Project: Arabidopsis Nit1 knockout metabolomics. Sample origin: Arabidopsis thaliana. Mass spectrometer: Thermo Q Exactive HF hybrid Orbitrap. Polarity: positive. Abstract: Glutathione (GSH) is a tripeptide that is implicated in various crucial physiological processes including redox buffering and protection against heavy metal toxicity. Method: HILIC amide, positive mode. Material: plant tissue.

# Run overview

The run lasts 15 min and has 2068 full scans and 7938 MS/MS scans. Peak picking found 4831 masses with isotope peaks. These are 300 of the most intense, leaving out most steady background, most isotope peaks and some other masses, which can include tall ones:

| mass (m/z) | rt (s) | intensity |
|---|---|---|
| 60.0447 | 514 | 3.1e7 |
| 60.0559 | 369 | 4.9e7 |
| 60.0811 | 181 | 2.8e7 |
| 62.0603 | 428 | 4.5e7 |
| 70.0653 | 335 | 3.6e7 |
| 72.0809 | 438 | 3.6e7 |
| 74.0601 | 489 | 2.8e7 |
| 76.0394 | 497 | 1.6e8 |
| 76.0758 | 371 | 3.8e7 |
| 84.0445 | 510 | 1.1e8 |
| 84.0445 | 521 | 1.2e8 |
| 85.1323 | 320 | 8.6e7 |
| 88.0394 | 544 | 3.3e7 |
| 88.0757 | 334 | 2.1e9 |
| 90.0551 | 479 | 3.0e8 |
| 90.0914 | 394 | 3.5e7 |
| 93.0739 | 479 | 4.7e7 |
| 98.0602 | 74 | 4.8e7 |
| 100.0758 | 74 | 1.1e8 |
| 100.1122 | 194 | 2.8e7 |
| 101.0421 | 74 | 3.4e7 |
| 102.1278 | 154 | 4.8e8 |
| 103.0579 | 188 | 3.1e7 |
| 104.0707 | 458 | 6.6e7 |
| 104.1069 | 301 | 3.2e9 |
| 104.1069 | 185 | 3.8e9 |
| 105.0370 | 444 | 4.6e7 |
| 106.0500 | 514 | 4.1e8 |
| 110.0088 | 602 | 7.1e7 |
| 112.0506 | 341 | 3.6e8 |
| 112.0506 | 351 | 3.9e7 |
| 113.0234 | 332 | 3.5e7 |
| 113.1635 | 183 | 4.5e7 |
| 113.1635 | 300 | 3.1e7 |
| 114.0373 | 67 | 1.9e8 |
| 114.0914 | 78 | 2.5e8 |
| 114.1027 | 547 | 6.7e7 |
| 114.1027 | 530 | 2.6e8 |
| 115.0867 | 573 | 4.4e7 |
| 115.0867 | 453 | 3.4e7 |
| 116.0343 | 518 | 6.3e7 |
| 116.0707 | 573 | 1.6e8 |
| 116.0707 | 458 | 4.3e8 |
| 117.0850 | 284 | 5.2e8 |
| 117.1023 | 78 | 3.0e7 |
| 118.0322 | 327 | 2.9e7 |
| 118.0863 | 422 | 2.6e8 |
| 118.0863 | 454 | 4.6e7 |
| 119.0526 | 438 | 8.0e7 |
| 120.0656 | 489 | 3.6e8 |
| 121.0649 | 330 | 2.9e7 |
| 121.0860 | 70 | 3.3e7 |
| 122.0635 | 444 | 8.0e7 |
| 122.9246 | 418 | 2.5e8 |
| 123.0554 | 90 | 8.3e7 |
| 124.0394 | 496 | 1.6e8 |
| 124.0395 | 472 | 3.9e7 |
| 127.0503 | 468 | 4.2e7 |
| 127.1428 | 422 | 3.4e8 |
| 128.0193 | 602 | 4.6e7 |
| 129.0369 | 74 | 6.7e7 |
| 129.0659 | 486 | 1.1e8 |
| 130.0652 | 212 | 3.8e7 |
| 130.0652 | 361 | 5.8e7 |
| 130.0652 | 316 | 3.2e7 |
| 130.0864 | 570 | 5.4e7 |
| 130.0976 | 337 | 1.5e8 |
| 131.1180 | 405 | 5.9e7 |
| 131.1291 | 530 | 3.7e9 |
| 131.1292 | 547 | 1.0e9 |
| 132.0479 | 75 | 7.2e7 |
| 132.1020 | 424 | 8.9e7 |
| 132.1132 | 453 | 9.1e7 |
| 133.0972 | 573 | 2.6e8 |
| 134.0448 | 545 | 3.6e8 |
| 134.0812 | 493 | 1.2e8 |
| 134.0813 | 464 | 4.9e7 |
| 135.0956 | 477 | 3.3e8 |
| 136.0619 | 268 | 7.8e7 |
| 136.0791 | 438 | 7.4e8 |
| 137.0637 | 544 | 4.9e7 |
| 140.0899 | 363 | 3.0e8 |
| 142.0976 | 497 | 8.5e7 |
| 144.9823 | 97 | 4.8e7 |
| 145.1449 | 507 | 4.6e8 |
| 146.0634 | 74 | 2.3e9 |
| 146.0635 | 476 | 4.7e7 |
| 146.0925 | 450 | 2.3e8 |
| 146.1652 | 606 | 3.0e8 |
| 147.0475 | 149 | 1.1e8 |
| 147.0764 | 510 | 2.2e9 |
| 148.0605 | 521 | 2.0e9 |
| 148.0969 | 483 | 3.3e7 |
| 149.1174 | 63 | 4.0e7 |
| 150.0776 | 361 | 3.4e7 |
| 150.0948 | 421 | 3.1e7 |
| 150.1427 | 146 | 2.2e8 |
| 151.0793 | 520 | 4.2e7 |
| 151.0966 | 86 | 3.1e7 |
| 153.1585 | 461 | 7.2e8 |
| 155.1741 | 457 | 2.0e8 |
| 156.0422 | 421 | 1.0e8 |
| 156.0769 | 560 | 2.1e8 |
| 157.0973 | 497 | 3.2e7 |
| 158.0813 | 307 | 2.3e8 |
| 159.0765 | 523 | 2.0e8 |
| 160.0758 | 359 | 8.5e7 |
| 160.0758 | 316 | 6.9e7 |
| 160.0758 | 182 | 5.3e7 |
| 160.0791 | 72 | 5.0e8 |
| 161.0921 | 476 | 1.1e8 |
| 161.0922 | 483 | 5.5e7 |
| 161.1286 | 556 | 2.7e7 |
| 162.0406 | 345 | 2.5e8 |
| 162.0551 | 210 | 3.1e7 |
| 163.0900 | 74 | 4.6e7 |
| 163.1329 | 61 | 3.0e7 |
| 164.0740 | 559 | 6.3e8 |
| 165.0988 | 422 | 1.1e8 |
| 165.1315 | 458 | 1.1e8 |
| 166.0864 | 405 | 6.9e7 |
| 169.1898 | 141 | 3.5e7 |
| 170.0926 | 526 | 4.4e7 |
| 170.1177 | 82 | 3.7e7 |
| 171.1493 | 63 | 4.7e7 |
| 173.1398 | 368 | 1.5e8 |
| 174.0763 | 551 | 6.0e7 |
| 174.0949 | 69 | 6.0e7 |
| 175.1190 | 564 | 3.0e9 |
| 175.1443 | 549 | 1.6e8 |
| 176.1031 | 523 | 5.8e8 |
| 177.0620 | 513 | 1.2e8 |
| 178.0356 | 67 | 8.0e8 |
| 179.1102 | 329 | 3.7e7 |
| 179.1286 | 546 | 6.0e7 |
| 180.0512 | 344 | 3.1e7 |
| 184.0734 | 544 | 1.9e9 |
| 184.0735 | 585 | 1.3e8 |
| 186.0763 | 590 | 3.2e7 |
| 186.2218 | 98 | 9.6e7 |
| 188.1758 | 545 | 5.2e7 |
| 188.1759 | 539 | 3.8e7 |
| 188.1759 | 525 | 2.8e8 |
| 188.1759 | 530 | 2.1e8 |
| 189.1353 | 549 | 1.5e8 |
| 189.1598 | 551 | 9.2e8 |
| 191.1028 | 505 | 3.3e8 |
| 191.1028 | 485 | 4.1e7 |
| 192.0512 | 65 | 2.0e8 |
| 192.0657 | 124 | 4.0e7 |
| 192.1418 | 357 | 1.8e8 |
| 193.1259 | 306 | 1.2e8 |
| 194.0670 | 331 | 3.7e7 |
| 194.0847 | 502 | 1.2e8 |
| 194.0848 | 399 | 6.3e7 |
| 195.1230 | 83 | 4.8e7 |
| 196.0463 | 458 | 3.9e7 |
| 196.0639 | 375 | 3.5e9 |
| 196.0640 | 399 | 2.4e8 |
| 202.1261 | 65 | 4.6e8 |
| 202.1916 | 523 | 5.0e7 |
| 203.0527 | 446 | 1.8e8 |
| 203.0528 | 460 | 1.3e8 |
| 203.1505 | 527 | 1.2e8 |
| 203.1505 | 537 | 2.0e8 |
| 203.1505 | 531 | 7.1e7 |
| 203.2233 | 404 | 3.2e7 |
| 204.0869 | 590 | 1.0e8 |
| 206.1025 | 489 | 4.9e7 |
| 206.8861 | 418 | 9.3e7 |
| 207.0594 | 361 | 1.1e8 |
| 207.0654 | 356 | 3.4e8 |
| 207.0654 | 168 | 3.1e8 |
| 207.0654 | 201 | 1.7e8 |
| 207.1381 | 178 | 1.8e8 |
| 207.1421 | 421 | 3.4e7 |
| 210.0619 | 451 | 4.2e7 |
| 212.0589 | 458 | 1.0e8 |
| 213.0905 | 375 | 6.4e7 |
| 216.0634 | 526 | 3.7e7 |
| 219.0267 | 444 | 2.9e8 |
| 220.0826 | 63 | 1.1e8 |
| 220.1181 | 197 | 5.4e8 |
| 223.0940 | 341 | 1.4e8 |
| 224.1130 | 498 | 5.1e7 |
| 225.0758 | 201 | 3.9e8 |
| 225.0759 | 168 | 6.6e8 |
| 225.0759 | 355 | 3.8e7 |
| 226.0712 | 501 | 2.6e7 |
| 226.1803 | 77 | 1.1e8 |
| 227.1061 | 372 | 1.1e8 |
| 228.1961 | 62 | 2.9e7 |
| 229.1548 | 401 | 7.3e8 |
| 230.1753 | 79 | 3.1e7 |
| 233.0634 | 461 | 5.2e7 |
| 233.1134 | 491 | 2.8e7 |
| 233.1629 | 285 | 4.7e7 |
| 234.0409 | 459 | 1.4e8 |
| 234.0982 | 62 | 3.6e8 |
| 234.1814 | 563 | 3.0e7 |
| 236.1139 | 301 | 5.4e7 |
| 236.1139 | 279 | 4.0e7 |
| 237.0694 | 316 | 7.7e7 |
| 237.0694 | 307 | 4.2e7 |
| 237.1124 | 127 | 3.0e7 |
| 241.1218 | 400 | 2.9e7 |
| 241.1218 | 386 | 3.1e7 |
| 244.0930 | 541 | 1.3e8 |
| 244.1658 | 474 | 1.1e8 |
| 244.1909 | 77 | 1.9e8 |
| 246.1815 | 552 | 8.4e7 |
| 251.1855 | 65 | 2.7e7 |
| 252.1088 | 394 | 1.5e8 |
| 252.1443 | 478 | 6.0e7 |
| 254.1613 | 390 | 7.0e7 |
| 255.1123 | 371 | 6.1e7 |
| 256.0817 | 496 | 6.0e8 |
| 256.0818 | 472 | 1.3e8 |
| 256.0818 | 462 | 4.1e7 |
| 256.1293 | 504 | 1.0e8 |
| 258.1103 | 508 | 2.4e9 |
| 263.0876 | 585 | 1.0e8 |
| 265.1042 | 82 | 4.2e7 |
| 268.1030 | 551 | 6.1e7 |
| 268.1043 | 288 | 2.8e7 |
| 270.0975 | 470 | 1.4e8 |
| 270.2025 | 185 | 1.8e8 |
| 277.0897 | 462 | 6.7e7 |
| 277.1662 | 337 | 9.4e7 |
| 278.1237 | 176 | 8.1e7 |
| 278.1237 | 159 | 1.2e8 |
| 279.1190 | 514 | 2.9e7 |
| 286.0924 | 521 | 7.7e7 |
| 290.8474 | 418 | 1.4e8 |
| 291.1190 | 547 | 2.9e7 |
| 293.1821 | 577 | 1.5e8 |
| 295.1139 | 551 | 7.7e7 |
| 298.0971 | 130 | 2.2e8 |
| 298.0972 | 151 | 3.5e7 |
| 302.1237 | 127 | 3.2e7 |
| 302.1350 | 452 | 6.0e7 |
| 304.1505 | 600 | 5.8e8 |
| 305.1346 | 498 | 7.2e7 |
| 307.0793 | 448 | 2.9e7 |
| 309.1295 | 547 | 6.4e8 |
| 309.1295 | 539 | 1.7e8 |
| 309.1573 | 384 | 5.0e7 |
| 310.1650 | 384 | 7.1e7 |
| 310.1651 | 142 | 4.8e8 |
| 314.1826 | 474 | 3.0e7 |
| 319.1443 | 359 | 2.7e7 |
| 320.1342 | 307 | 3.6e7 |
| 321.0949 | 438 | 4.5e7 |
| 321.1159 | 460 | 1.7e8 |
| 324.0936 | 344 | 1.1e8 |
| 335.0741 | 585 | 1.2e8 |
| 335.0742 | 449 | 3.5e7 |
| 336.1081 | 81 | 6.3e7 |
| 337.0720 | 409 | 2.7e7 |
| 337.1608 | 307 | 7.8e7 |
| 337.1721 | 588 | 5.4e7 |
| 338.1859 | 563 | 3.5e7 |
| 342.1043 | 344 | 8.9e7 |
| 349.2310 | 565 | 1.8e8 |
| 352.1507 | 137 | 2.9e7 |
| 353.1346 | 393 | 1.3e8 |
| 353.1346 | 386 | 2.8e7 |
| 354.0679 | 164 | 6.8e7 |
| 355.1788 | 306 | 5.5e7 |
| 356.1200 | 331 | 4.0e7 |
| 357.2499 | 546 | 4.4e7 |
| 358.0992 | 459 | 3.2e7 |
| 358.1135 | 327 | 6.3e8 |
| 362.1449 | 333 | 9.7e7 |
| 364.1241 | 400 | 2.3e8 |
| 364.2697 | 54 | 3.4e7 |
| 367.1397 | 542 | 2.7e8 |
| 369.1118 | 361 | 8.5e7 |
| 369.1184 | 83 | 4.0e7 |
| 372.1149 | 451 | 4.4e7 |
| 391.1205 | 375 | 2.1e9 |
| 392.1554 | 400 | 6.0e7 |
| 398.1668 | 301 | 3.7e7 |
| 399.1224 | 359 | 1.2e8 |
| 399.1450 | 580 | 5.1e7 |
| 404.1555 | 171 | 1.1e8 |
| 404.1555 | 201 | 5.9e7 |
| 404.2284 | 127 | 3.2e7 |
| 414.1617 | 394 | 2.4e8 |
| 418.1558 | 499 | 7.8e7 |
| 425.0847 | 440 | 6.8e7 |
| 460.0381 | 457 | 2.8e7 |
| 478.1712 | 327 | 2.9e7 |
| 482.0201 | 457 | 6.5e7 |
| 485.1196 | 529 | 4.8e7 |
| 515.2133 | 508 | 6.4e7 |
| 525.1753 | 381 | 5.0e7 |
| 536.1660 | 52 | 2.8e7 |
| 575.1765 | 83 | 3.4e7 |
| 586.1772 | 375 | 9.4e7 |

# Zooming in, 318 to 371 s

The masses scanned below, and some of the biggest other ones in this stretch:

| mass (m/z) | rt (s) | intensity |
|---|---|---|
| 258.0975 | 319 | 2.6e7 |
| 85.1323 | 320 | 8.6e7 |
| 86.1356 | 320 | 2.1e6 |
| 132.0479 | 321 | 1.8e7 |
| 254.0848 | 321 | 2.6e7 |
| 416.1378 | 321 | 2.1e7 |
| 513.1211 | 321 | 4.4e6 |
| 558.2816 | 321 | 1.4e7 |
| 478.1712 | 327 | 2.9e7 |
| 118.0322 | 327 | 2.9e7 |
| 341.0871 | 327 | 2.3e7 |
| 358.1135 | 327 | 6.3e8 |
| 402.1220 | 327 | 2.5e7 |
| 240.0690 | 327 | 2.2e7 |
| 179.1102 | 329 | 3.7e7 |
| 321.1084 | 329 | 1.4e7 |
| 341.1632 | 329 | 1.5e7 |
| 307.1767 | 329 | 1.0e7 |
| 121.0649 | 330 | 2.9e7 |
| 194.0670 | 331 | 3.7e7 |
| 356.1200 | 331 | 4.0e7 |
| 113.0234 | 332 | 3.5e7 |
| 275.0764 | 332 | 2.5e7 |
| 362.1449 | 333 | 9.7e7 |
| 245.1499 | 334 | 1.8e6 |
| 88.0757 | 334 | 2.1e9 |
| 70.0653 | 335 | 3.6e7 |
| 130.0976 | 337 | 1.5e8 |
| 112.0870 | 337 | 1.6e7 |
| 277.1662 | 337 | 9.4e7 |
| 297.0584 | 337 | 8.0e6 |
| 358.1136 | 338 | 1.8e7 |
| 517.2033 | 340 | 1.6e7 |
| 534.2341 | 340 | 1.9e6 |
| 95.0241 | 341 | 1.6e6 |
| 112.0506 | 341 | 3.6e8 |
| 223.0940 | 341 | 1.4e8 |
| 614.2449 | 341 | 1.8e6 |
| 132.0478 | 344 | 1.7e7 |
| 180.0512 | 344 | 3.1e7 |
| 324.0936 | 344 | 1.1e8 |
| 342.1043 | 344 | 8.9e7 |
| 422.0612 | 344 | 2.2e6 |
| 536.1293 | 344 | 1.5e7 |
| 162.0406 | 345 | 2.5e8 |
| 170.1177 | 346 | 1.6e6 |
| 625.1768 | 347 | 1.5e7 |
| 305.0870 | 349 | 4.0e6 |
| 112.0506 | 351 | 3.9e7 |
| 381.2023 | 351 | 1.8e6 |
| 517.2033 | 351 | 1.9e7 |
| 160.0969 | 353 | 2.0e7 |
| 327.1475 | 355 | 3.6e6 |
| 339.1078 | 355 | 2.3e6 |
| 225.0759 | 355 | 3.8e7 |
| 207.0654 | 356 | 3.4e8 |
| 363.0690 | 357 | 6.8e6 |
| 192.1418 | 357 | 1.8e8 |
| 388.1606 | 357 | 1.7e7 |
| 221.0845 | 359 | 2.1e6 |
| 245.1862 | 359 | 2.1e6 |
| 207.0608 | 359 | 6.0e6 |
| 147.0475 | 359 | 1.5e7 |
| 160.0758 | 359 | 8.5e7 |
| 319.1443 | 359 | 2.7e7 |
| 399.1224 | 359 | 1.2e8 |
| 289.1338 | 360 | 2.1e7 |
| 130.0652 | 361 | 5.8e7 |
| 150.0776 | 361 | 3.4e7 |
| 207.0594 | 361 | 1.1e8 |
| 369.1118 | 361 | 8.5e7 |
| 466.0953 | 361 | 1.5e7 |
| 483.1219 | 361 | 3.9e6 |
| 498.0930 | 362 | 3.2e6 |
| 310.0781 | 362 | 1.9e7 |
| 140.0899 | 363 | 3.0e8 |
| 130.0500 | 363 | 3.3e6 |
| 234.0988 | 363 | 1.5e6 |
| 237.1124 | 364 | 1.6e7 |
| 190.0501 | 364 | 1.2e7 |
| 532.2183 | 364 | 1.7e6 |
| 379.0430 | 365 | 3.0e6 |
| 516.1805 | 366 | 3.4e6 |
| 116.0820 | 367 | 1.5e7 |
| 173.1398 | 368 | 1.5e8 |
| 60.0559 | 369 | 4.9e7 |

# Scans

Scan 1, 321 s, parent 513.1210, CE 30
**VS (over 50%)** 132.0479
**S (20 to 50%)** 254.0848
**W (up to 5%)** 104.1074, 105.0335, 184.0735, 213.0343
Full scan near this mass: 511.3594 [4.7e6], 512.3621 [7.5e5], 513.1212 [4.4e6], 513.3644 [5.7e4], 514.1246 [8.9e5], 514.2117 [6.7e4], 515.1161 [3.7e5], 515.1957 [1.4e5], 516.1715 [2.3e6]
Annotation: C18H29N2O11S2+; most likely C18H25NO11S2 as [M+NH4]+. No structure assigned.
Possible structures for C18H25NO11S2 [M+NH4]+ (probability):
O=C(OCCCCC(=NOS(=O)(=O)O)SC1OC(CO)C(O)C(O)C1O)c1ccccc1: 9%
2-Benzoyloxy-1-ethylethyl glucosinolate, CCC(COC(=O)c1ccccc1)C(=NOS(=O)(=O)O)SC1OC(CO)C(O)C(O)C1O: 4%
other: 87%
Assigned peaks:
104.1074 = C5H14NO+
105.0335 = C7H5O+
132.0479 = C5H10NOS+
254.0848 = C12H16NO3S+

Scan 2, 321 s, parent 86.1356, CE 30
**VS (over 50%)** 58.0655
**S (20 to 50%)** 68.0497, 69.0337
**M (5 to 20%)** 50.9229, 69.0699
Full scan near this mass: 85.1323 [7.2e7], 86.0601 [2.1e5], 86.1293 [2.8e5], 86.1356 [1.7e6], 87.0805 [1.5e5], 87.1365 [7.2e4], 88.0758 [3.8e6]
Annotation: No confident match or formula.

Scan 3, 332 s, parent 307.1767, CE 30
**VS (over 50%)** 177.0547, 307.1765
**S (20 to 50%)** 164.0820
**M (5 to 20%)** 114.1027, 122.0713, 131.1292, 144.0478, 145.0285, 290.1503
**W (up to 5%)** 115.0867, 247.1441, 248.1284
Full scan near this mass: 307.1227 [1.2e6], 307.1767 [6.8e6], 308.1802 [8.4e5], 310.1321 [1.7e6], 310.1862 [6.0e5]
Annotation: [M+H]+ of C15H22N4O3; best candidate, uncertain: Feruloyl agmatine, COc1cc(C=CC(=O)NCCCCNC(=N)N)ccc1O. Likely class: Cinnamic acids and derivatives.
Possible structures for C15H22N4O3 [M+H]+ (probability):
Feruloyl agmatine, COc1cc(C=CC(=O)NCCCCNC(=N)N)ccc1O: 57%
COc1cc(C=CC(=O)NC(N)=NCCCCN)ccc1O: 3%
other: 40%
Assigned peaks:
114.1027 = C5H12N3+
122.0713 = C6H8N3+
131.1292 = C5H15N4+
145.0285 = C9H5O2+
164.0820 = C8H10N3O+
177.0547 = C10H9O3+
248.1284 = C14H18NO3+
290.1503 = C15H20N3O3+
307.1765 = C15H23N4O3+ precursor

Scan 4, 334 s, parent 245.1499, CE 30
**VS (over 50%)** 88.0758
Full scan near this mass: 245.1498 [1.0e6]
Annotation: The ion is C11H21N2O4+.
Assigned peaks:
88.0758 = C4H10NO+

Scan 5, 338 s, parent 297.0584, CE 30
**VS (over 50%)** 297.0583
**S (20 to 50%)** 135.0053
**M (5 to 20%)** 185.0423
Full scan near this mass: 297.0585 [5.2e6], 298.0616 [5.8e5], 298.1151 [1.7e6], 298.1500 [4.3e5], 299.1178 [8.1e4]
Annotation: C11H14NaO8+; most likely C11H14O8 as [M+Na]+. No structure assigned. Likely class: Organooxygen compounds.
Possible structures for C11H14O8 [M+Na]+ (probability):
Erigeroside, O=c1ccocc1OC1OC(CO)C(O)C(O)C1O: 49%
other: 51%
Assigned peaks:
135.0053 = C5H4NaO3+
185.0423 = C6H10NaO5+
297.0583 = C11H14NaO8+ precursor

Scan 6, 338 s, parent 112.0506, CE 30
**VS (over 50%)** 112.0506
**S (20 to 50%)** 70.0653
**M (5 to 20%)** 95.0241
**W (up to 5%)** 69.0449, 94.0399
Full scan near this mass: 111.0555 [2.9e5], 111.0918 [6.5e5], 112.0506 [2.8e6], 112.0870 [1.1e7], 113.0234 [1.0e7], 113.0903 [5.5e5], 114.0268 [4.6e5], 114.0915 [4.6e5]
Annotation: [M+H]+ of C4H5N3O, probably Cytosine, N=c1ccnc(O)[nH]1. The spectrum may be mixed.

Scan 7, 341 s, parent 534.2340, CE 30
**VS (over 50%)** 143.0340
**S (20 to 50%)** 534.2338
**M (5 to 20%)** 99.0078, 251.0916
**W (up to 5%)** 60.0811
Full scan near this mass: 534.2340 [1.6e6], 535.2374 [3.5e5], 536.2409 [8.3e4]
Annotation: Ion C27H36NO10+; neutral C27H32O10, RDBE 12; structure open.
Assigned peaks:
99.0078 = C4H3O3+
143.0340 = C6H7O4+
251.0916 = C13H15O5+
534.2338 = C27H36NO10+ precursor

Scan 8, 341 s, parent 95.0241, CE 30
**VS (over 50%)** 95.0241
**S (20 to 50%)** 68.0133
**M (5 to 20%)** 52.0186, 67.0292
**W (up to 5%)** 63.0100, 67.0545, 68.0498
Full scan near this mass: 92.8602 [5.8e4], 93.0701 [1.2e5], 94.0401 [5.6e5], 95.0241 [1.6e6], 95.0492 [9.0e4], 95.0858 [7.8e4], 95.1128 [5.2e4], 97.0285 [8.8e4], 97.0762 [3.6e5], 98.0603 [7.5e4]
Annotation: Comes out with scan 6, and together they fit one molecule, C4H5N3O, as [M+H]+ there and [M+H-NH3]+ here. The ion is then C4H3N2O+.
Assigned peaks:
52.0186 = C3H2N+
67.0292 = C3H3N2+
68.0133 = C3H2NO+
95.0241 = C4H3N2O+ precursor

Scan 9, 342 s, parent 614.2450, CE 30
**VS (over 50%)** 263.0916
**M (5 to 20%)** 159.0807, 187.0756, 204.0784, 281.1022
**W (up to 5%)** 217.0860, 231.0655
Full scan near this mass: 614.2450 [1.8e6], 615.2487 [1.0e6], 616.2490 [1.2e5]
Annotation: Level 3: related to the [M+NH4]+ ion of a known compound, COc1cc(C2c3cc(OC)c(OC4OC(CO)C(O)C(O)C4O)c(OC)c3CC(CO)C2CO)cc(OC)c1O, with +O -H2 (+13.9793 Da). That gives C28H36O14 ([M+NH4]+). Reads as CH2 oxidized to a carbonyl. The link is tentative.
Assigned peaks:
159.0807 = C11H11O+
187.0756 = C12H11O2+
217.0860 = C13H13O3+
231.0655 = C13H11O4+
263.0916 = C14H15O5+
281.1022 = C14H17O6+

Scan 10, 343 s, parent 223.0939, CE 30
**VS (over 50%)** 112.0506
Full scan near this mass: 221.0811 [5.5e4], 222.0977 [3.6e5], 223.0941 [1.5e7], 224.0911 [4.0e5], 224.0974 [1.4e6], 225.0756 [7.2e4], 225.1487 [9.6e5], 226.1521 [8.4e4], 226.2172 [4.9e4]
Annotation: Elutes with scan 6, and the two masses fit one molecule, C4H5N3O, as [M+H]+ there and [2M+H]+ here. That would make the ion C8H11N6O2+.
Assigned peaks:
112.0506 = C4H6N3O+

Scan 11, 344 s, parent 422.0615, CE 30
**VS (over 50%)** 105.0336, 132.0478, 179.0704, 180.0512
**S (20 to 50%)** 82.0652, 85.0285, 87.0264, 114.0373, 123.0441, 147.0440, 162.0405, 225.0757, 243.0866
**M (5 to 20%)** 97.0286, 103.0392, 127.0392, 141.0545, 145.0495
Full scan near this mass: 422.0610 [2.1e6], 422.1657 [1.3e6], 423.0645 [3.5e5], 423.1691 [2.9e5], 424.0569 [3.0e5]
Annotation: [M+H]+ of C12H23NO9S3; best candidate, uncertain: 4-Methylthiobutyl glucosinolate, CSCCCCC(=NOS(=O)(=O)O)SC1OC(CO)C(O)C(O)C1O. Likely class: Organooxygen compounds.
Possible structures for C12H23NO9S3 [M+H]+ (probability):
4-Methylthiobutyl glucosinolate, CSCCCCC(=NOS(=O)(=O)O)SC1OC(CO)C(O)C(O)C1O: 61%
other: 39%
Assigned peaks:
82.0652 = C5H8N+
85.0285 = C4H5O2+
87.0264 = C4H7S+
97.0286 = C5H5O2+
103.0392 = C4H7O3+
105.0336 = C7H5O+
114.0373 = C5H8NS+
123.0441 = C7H7O2+
127.0392 = C6H7O3+
132.0478 = C5H10NOS+
141.0545 = C7H9O3+
145.0495 = C6H9O4+
147.0440 = C9H7O2+
179.0704 = C10H11O3+
225.0757 = C11H13O5+

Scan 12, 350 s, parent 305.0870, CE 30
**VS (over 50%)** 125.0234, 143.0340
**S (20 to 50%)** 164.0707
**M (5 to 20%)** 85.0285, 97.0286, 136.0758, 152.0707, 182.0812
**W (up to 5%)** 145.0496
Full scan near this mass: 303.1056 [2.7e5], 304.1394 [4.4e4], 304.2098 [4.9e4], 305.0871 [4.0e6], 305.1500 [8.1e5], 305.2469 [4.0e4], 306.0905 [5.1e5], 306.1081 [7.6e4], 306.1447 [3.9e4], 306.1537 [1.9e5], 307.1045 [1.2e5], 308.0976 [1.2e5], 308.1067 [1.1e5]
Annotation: C12H17O9+; most likely C12H16O9 as [M+H]+. No structure assigned.
Assigned peaks:
85.0285 = C4H5O2+
97.0286 = C5H5O2+
125.0234 = C6H5O3+
143.0340 = C6H7O4+

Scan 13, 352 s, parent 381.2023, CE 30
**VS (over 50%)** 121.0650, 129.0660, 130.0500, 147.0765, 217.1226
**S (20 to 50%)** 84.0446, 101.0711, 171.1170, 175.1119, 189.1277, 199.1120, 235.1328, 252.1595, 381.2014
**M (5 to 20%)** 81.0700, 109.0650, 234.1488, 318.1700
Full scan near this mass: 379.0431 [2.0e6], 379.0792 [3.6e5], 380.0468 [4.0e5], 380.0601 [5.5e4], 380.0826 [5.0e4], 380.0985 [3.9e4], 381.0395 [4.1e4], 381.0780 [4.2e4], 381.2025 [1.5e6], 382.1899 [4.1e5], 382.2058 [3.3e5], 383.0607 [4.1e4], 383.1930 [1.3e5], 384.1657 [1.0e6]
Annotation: C19H29N2O6+; most likely C19H28N2O6 as [M+H]+. No structure assigned. Likely class: Carboxylic acids and derivatives.
Assigned peaks:
81.0700 = C6H9+
84.0446 = C4H6NO+
101.0711 = C4H9N2O+
109.0650 = C7H9O+
121.0650 = C8H9O+
129.0660 = C5H9N2O2+
130.0500 = C5H8NO3+
147.0765 = C5H11N2O3+
171.1170 = C13H15+
175.1119 = C12H15O+
189.1277 = C13H17O+
199.1120 = C14H15O+
217.1226 = C14H17O2+
234.1488 = C14H20NO2+
235.1328 = C14H19O3+
252.1595 = C14H22NO3+
318.1700 = C18H24NO4+
381.2014 = C19H29N2O6+ precursor

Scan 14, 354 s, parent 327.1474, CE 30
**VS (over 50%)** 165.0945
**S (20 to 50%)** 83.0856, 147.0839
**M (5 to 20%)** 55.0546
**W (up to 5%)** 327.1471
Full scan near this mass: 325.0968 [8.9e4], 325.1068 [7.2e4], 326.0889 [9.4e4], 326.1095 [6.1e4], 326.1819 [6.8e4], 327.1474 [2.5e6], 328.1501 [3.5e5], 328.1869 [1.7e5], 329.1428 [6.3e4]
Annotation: C13H27O7S+; most likely C13H26O7S as [M+H]+. No structure assigned.
Possible structures for C13H26O7S [M+H]+ (probability):
CS(=O)CCCCCCOC1OC(CO)C(O)C(O)C1O (in silico): 14%
other: 86%
Assigned peaks:
55.0546 = C4H7+
83.0856 = C6H11+
147.0839 = C7H15OS+
165.0945 = C7H17O2S+
327.1471 = C13H27O7S+ precursor

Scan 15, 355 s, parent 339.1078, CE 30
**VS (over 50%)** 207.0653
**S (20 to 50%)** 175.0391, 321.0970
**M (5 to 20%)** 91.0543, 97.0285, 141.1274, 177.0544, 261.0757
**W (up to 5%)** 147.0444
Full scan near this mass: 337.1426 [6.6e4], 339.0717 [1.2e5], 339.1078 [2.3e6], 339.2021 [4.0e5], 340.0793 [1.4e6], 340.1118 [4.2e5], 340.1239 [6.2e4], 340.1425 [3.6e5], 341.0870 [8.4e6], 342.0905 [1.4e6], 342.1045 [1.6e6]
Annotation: The ion is C16H19O8+.
Assigned peaks:
91.0543 = C7H7+
97.0285 = C5H5O2+
175.0391 = C10H7O3+
177.0544 = C10H9O3+
207.0653 = C11H11O4+
261.0757 = C14H13O5+
321.0970 = C16H17O7+

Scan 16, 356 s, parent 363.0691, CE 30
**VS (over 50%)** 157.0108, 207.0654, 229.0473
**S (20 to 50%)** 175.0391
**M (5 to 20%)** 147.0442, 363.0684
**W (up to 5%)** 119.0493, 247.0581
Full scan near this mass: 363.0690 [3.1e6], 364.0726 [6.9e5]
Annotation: The ion is C15H16NaO9+. Likely class: Cinnamic acids and derivatives.
Assigned peaks:
119.0493 = C8H7O+
147.0442 = C9H7O2+
157.0108 = C4H6NaO5+
175.0391 = C10H7O3+
207.0654 = C11H11O4+
229.0473 = C11H10NaO4+
363.0684 = C15H16NaO9+ precursor

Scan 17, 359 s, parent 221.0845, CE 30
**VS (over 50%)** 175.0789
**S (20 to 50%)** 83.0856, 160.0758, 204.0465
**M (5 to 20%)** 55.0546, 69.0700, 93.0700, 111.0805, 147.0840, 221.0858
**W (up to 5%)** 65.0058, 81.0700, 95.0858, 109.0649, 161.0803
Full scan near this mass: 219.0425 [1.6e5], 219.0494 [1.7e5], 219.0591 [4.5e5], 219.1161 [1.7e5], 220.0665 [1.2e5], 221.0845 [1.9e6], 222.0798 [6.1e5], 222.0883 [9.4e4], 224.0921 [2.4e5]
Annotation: C9H17O4S+; most likely C9H16O4S as [M+H]+. No structure assigned.
Possible structures for C9H16O4S [M+H]+ (probability):
CS(=O)CCCCCCC(=O)C(=O)O (in silico): 16%
other: 84%
Assigned peaks:
55.0546 = C4H7+
65.0058 = CH5OS+
69.0700 = C5H9+
81.0700 = C6H9+
83.0856 = C6H11+
93.0700 = C7H9+
111.0805 = C7H11O+
147.0840 = C7H15OS+
175.0789 = C8H15O2S+
221.0858 = C9H17O4S+ precursor

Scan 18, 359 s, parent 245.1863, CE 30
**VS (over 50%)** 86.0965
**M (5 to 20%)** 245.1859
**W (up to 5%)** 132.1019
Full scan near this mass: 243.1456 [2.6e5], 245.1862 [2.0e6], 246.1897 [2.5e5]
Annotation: C12H25N2O3+; most likely C12H24N2O3 as [M+H]+. No structure assigned. Likely class: Carboxylic acids and derivatives.
Possible structures for C12H24N2O3 [M+H]+ (probability):
Isoleucylisoleucine, CCC(C)C(N)C(=O)NC(C(=O)O)C(C)CC: 6%
Leucylleucine, CC(C)CC(N)C(=O)NC(CC(C)C)C(=O)O: 5%
H-Leu-Ile-OH, CCC(C)C(NC(=O)C(N)CC(C)C)C(=O)O: 5%
H-Ile-Leu-OH, CCC(C)C(N)C(=O)NC(CC(C)C)C(=O)O: 4%
other: 80%
Assigned peaks:
86.0965 = C5H12N+
245.1859 = C12H25N2O3+ precursor

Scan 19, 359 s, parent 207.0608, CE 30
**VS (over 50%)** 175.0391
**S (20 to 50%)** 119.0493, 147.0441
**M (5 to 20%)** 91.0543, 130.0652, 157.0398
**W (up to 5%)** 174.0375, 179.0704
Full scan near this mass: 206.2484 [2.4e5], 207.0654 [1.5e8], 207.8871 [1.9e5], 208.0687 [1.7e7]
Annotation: Not annotated. The spectrum may be mixed.

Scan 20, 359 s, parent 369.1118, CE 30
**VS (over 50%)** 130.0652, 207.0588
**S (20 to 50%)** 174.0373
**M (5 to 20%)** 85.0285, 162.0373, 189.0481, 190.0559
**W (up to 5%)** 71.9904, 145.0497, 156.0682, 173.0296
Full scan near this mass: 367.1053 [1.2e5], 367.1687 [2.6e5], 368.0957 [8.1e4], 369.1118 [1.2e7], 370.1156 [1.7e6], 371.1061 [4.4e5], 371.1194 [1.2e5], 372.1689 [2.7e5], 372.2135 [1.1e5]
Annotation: [M+H]+ of C16H20N2O6S, probably 3-Indolylmethyldesulfoglucosinolate, OCC1OC(SC(Cc2c[nH]c3ccccc23)=NO)C(O)C(O)C1O.
Possible structures for C16H20N2O6S [M+H]+ (probability):
3-Indolylmethyldesulfoglucosinolate, OCC1OC(SC(Cc2c[nH]c3ccccc23)=NO)C(O)C(O)C1O: 78%
other: 22%
Assigned peaks:
85.0285 = C4H5O2+
130.0652 = C9H8N+ indolylmethyl (quinolinium)
162.0373 = C9H8NS+
174.0373 = C10H8NS+
189.0481 = C10H9N2S+
207.0588 = C10H11N2OS+

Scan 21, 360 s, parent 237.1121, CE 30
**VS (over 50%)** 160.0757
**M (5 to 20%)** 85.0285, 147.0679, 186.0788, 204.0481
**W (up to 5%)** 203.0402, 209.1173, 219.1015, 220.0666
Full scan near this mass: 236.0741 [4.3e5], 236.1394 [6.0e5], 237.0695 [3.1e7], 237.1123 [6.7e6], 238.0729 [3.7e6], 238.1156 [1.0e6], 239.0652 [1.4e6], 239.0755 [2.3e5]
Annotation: The ion is C13H17O4+. A better scan would help confirm this. Much of the strong signal is not assigned to this ion. The spectrum may be mixed.

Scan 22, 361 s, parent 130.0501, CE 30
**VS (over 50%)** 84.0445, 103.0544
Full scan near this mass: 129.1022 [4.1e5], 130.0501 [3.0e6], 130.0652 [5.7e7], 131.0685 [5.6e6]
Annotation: C5H8NO3+; most likely C5H7NO3 as [M+H]+. No structure assigned. The spectrum may be mixed.

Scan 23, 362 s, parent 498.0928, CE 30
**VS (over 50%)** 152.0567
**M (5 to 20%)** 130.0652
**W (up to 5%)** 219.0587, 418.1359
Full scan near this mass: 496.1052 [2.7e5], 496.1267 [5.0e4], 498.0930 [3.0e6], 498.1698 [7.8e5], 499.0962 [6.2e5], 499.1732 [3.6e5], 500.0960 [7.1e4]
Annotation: C18H20N5O10S+; most likely C18H19N5O10S as [M+H]+. No structure assigned. Likely class: Purine nucleosides.
Assigned peaks:
130.0652 = C9H8N+
152.0567 = C5H6N5O+

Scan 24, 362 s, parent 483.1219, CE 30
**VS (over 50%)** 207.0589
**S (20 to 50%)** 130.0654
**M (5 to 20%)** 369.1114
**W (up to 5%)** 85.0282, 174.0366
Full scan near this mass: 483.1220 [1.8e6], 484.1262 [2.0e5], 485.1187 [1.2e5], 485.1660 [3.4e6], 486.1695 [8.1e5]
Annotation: Ion formula probably C16H27N4O9S2+.
Assigned peaks:
130.0654 = C9H8N+
207.0589 = C10H11N2OS+

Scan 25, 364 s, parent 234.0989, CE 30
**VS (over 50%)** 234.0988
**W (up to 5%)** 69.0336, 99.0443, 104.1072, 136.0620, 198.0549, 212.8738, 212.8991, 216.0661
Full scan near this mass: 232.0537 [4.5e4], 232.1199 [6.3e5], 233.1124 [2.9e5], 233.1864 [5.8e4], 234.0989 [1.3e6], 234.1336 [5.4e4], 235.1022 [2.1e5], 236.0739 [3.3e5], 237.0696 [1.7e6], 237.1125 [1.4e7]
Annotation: Ion formula probably C10H12N5O2+. A better scan would help confirm this.

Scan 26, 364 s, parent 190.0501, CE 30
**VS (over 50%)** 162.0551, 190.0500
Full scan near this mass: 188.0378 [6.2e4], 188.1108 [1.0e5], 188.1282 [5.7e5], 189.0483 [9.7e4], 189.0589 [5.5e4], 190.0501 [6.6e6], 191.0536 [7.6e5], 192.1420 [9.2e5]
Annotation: [M+H]+ of C10H7NO3; best candidate, uncertain: Kynurenic acid, O=C(O)c1cc(=O)c2ccccc2[nH]1.
Possible structures for C10H7NO3 [M+H]+ (probability):
Kynurenic acid, O=C(O)c1cc(=O)c2ccccc2[nH]1: 52%
8-hydroxy-2-quinolinecarboxylic acid, O=C(O)c1ccc2cccc(O)c2n1: 7%
other: 41%
Assigned peaks:
162.0551 = C9H8NO2+
190.0500 = C10H8NO3+ precursor

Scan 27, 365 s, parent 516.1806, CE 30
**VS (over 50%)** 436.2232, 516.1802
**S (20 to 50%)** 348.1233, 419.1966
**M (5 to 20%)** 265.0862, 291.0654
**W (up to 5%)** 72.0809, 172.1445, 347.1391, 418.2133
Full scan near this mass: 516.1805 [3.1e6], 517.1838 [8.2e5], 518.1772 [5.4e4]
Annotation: [M+H]+ of C25H29N3O7S; a weak lead is cadabicine sulfate, O=C1C=Cc2ccc(OS(=O)(=O)O)c(c2)Oc2ccc(cc2)C=CC(=O)NCCCNCCCCN1 or something close to it. Likely class: Macrolactams.
Possible structures for C25H29N3O7S [M+H]+ (probability):
cadabicine sulfate, O=C1C=Cc2ccc(OS(=O)(=O)O)c(c2)Oc2ccc(cc2)C=CC(=O)NCCCNCCCCN1: 33%
O=C1C=Cc2ccc(cc2)Oc2cc(ccc2OS(=O)(=O)O)C=CC(=O)NCCCNCCCCN1 (in silico): 5%
other: 62%
Assigned peaks:
172.1445 = C8H18N3O+
347.1391 = C21H19N2O3+
418.2133 = C25H28N3O3+
419.1966 = C25H27N2O4+
436.2232 = C25H30N3O4+
516.1802 = C25H30N3O7S+ precursor

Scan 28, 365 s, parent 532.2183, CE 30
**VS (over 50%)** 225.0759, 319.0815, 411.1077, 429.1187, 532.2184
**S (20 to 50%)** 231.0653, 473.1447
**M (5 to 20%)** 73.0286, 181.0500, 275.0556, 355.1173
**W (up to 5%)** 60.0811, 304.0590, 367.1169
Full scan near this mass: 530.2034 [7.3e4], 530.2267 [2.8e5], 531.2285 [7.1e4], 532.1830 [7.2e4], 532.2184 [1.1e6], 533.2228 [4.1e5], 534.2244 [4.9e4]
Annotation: Neutral losses: C3H9N to 473.1447. Fragments with one fitting formula: 73.0286 C3H5O2+.

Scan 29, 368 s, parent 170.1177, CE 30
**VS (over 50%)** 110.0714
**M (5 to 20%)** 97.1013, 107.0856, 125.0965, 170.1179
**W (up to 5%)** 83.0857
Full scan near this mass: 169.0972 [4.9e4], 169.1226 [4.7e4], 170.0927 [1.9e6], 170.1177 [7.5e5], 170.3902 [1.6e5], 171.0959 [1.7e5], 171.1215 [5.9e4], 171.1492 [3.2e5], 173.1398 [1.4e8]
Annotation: The ion is C9H16NO2+. The spectrum may be mixed.

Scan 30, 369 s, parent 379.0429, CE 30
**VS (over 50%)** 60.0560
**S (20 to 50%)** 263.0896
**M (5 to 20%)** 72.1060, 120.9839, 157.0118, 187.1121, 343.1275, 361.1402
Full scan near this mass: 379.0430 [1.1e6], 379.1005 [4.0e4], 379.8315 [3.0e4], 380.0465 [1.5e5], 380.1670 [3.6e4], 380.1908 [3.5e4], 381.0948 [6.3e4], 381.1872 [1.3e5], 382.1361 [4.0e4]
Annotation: [M+K]+ of C15H16O9; best candidate, uncertain: Sinapoyl malate, COc1cc(C=CC(=O)OC(CC(=O)O)C(=O)O)cc(OC)c1O. Likely class: Cinnamic acids and derivatives. This ion alone may not settle the call.

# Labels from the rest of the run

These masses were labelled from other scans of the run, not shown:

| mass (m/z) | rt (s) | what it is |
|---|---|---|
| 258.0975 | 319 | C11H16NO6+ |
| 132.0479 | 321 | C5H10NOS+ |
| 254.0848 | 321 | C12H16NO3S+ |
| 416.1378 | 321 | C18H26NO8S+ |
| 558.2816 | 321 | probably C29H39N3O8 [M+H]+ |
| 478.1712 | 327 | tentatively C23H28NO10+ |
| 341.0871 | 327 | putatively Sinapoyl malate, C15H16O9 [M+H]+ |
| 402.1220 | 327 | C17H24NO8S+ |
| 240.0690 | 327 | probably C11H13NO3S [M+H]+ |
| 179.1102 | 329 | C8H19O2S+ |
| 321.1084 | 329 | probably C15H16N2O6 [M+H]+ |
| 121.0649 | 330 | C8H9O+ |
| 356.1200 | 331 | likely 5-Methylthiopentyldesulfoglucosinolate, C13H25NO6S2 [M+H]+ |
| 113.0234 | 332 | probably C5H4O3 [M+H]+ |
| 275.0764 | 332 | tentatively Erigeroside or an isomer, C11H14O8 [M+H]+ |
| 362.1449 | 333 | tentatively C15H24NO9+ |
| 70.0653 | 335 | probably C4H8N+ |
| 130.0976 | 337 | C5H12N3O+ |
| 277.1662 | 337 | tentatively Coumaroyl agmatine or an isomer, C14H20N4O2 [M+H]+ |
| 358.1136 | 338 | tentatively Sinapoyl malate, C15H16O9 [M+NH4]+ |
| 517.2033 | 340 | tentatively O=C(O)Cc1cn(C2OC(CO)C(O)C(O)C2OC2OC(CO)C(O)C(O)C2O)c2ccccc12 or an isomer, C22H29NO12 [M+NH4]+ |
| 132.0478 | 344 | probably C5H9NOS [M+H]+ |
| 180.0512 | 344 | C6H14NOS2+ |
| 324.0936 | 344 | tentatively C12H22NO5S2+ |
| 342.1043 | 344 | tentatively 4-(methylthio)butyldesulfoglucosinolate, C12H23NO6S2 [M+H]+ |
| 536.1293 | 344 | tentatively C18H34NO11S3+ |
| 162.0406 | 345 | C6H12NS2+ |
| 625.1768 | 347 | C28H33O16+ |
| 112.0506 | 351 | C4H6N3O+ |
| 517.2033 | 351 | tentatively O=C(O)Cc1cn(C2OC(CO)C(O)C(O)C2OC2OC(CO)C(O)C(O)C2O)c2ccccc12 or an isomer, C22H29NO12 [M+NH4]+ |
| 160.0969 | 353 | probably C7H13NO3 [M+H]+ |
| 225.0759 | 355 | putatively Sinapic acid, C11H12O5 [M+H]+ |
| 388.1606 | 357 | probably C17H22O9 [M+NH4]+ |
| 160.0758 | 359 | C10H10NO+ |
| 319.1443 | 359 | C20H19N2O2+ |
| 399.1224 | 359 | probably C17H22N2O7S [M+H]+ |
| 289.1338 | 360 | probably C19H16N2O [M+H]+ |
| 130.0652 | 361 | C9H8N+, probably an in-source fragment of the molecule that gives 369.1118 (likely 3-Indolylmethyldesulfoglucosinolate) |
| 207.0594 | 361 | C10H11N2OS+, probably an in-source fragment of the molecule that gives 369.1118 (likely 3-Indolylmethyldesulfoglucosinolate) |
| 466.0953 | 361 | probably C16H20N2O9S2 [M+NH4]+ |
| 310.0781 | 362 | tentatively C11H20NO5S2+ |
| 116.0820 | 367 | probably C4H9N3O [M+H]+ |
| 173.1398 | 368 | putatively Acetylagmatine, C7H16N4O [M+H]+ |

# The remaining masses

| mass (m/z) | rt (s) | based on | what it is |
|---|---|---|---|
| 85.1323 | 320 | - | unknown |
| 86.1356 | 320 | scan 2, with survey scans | probably an isotope peak of 85.1323 |
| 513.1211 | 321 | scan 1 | probably C18H25NO11S2 [M+NH4]+ |
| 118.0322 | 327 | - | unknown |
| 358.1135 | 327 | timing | probably [M+NH4]+ of the molecule that gives 341.0871 (putatively Sinapoyl malate) |
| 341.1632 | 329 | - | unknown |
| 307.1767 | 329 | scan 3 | tentatively Feruloyl agmatine, C15H22N4O3 [M+H]+ |
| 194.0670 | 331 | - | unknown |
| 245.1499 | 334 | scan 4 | C11H21N2O4+ |
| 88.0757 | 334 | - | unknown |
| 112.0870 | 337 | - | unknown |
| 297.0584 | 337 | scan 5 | probably C11H14O8 [M+Na]+ |
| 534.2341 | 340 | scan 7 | C27H36NO10+ |
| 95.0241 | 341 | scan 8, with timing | probably [M+H-NH3]+ of the molecule that gives 112.0506 (likely Cytosine) |
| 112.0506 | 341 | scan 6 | likely Cytosine, C4H5N3O [M+H]+ (the spectrum may be mixed) |
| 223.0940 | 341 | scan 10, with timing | probably [2M+H]+ of the molecule that gives 112.0506 (likely Cytosine) |
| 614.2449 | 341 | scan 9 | probably C28H36O14 [M+NH4]+ |
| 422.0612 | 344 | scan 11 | tentatively 4-Methylthiobutyl glucosinolate, C12H23NO9S3 [M+H]+ |
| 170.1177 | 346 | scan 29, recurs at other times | probably C9H16NO2+ (the spectrum may be mixed) (perhaps background, or a peak's tail) |
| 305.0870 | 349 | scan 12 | probably C12H16O9 [M+H]+ |
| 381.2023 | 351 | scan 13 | probably C19H28N2O6 [M+H]+ |
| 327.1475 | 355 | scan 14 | probably C13H26O7S [M+H]+ |
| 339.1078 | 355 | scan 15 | C16H19O8+ |
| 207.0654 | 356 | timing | probably [M+H-H2O]+ of the molecule that gives 225.0759 (putatively Sinapic acid) |
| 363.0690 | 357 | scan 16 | C15H16NaO9+ |
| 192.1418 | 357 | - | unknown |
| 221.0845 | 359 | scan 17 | probably C9H16O4S [M+H]+ |
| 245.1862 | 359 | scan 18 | probably C12H24N2O3 [M+H]+ |
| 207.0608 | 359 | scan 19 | unknown |
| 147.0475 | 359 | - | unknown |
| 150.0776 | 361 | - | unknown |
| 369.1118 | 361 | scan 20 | likely 3-Indolylmethyldesulfoglucosinolate, C16H20N2O6S [M+H]+ |
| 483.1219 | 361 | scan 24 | tentatively C16H27N4O9S2+ |
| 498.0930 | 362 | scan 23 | probably C18H19N5O10S [M+H]+ |
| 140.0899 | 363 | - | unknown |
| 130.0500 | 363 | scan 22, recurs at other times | probably C5H7NO3 [M+H]+ (the spectrum may be mixed) (perhaps background, or a peak's tail) |
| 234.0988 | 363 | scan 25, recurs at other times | tentatively C10H12N5O2+ (perhaps background, or a peak's tail) |
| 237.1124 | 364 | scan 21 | probably C13H17O4+ (the spectrum may be mixed) |
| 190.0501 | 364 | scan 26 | tentatively Kynurenic acid, C10H7NO3 [M+H]+ |
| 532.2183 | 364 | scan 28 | unknown |
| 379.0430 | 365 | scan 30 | tentatively Sinapoyl malate, C15H16O9 [M+K]+ |
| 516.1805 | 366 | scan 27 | tentatively cadabicine sulfate or an isomer, C25H29N3O7S [M+H]+ |
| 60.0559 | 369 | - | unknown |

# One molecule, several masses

- At 327 s, 2 masses probably come from one molecule, putatively Sinapoyl malate (C15H16O9): 341.0871 [M+H]+ and 358.1135 [M+NH4]+.
- At 341 s, 3 masses probably come from one molecule, likely Cytosine (C4H5N3O): 112.0506 [M+H]+, 223.0940 [2M+H]+ and 95.0241 [M+H-NH3]+.
- At 355 s, 2 masses probably come from one molecule, putatively Sinapic acid (C11H12O5): 225.0759 [M+H]+ and 207.0654 [M+H-H2O]+.
- At 361 s, 3 masses probably come from one molecule, likely 3-Indolylmethyldesulfoglucosinolate (C16H20N2O6S): 369.1118 [M+H]+, 130.0652 fragment and 207.0594 fragment.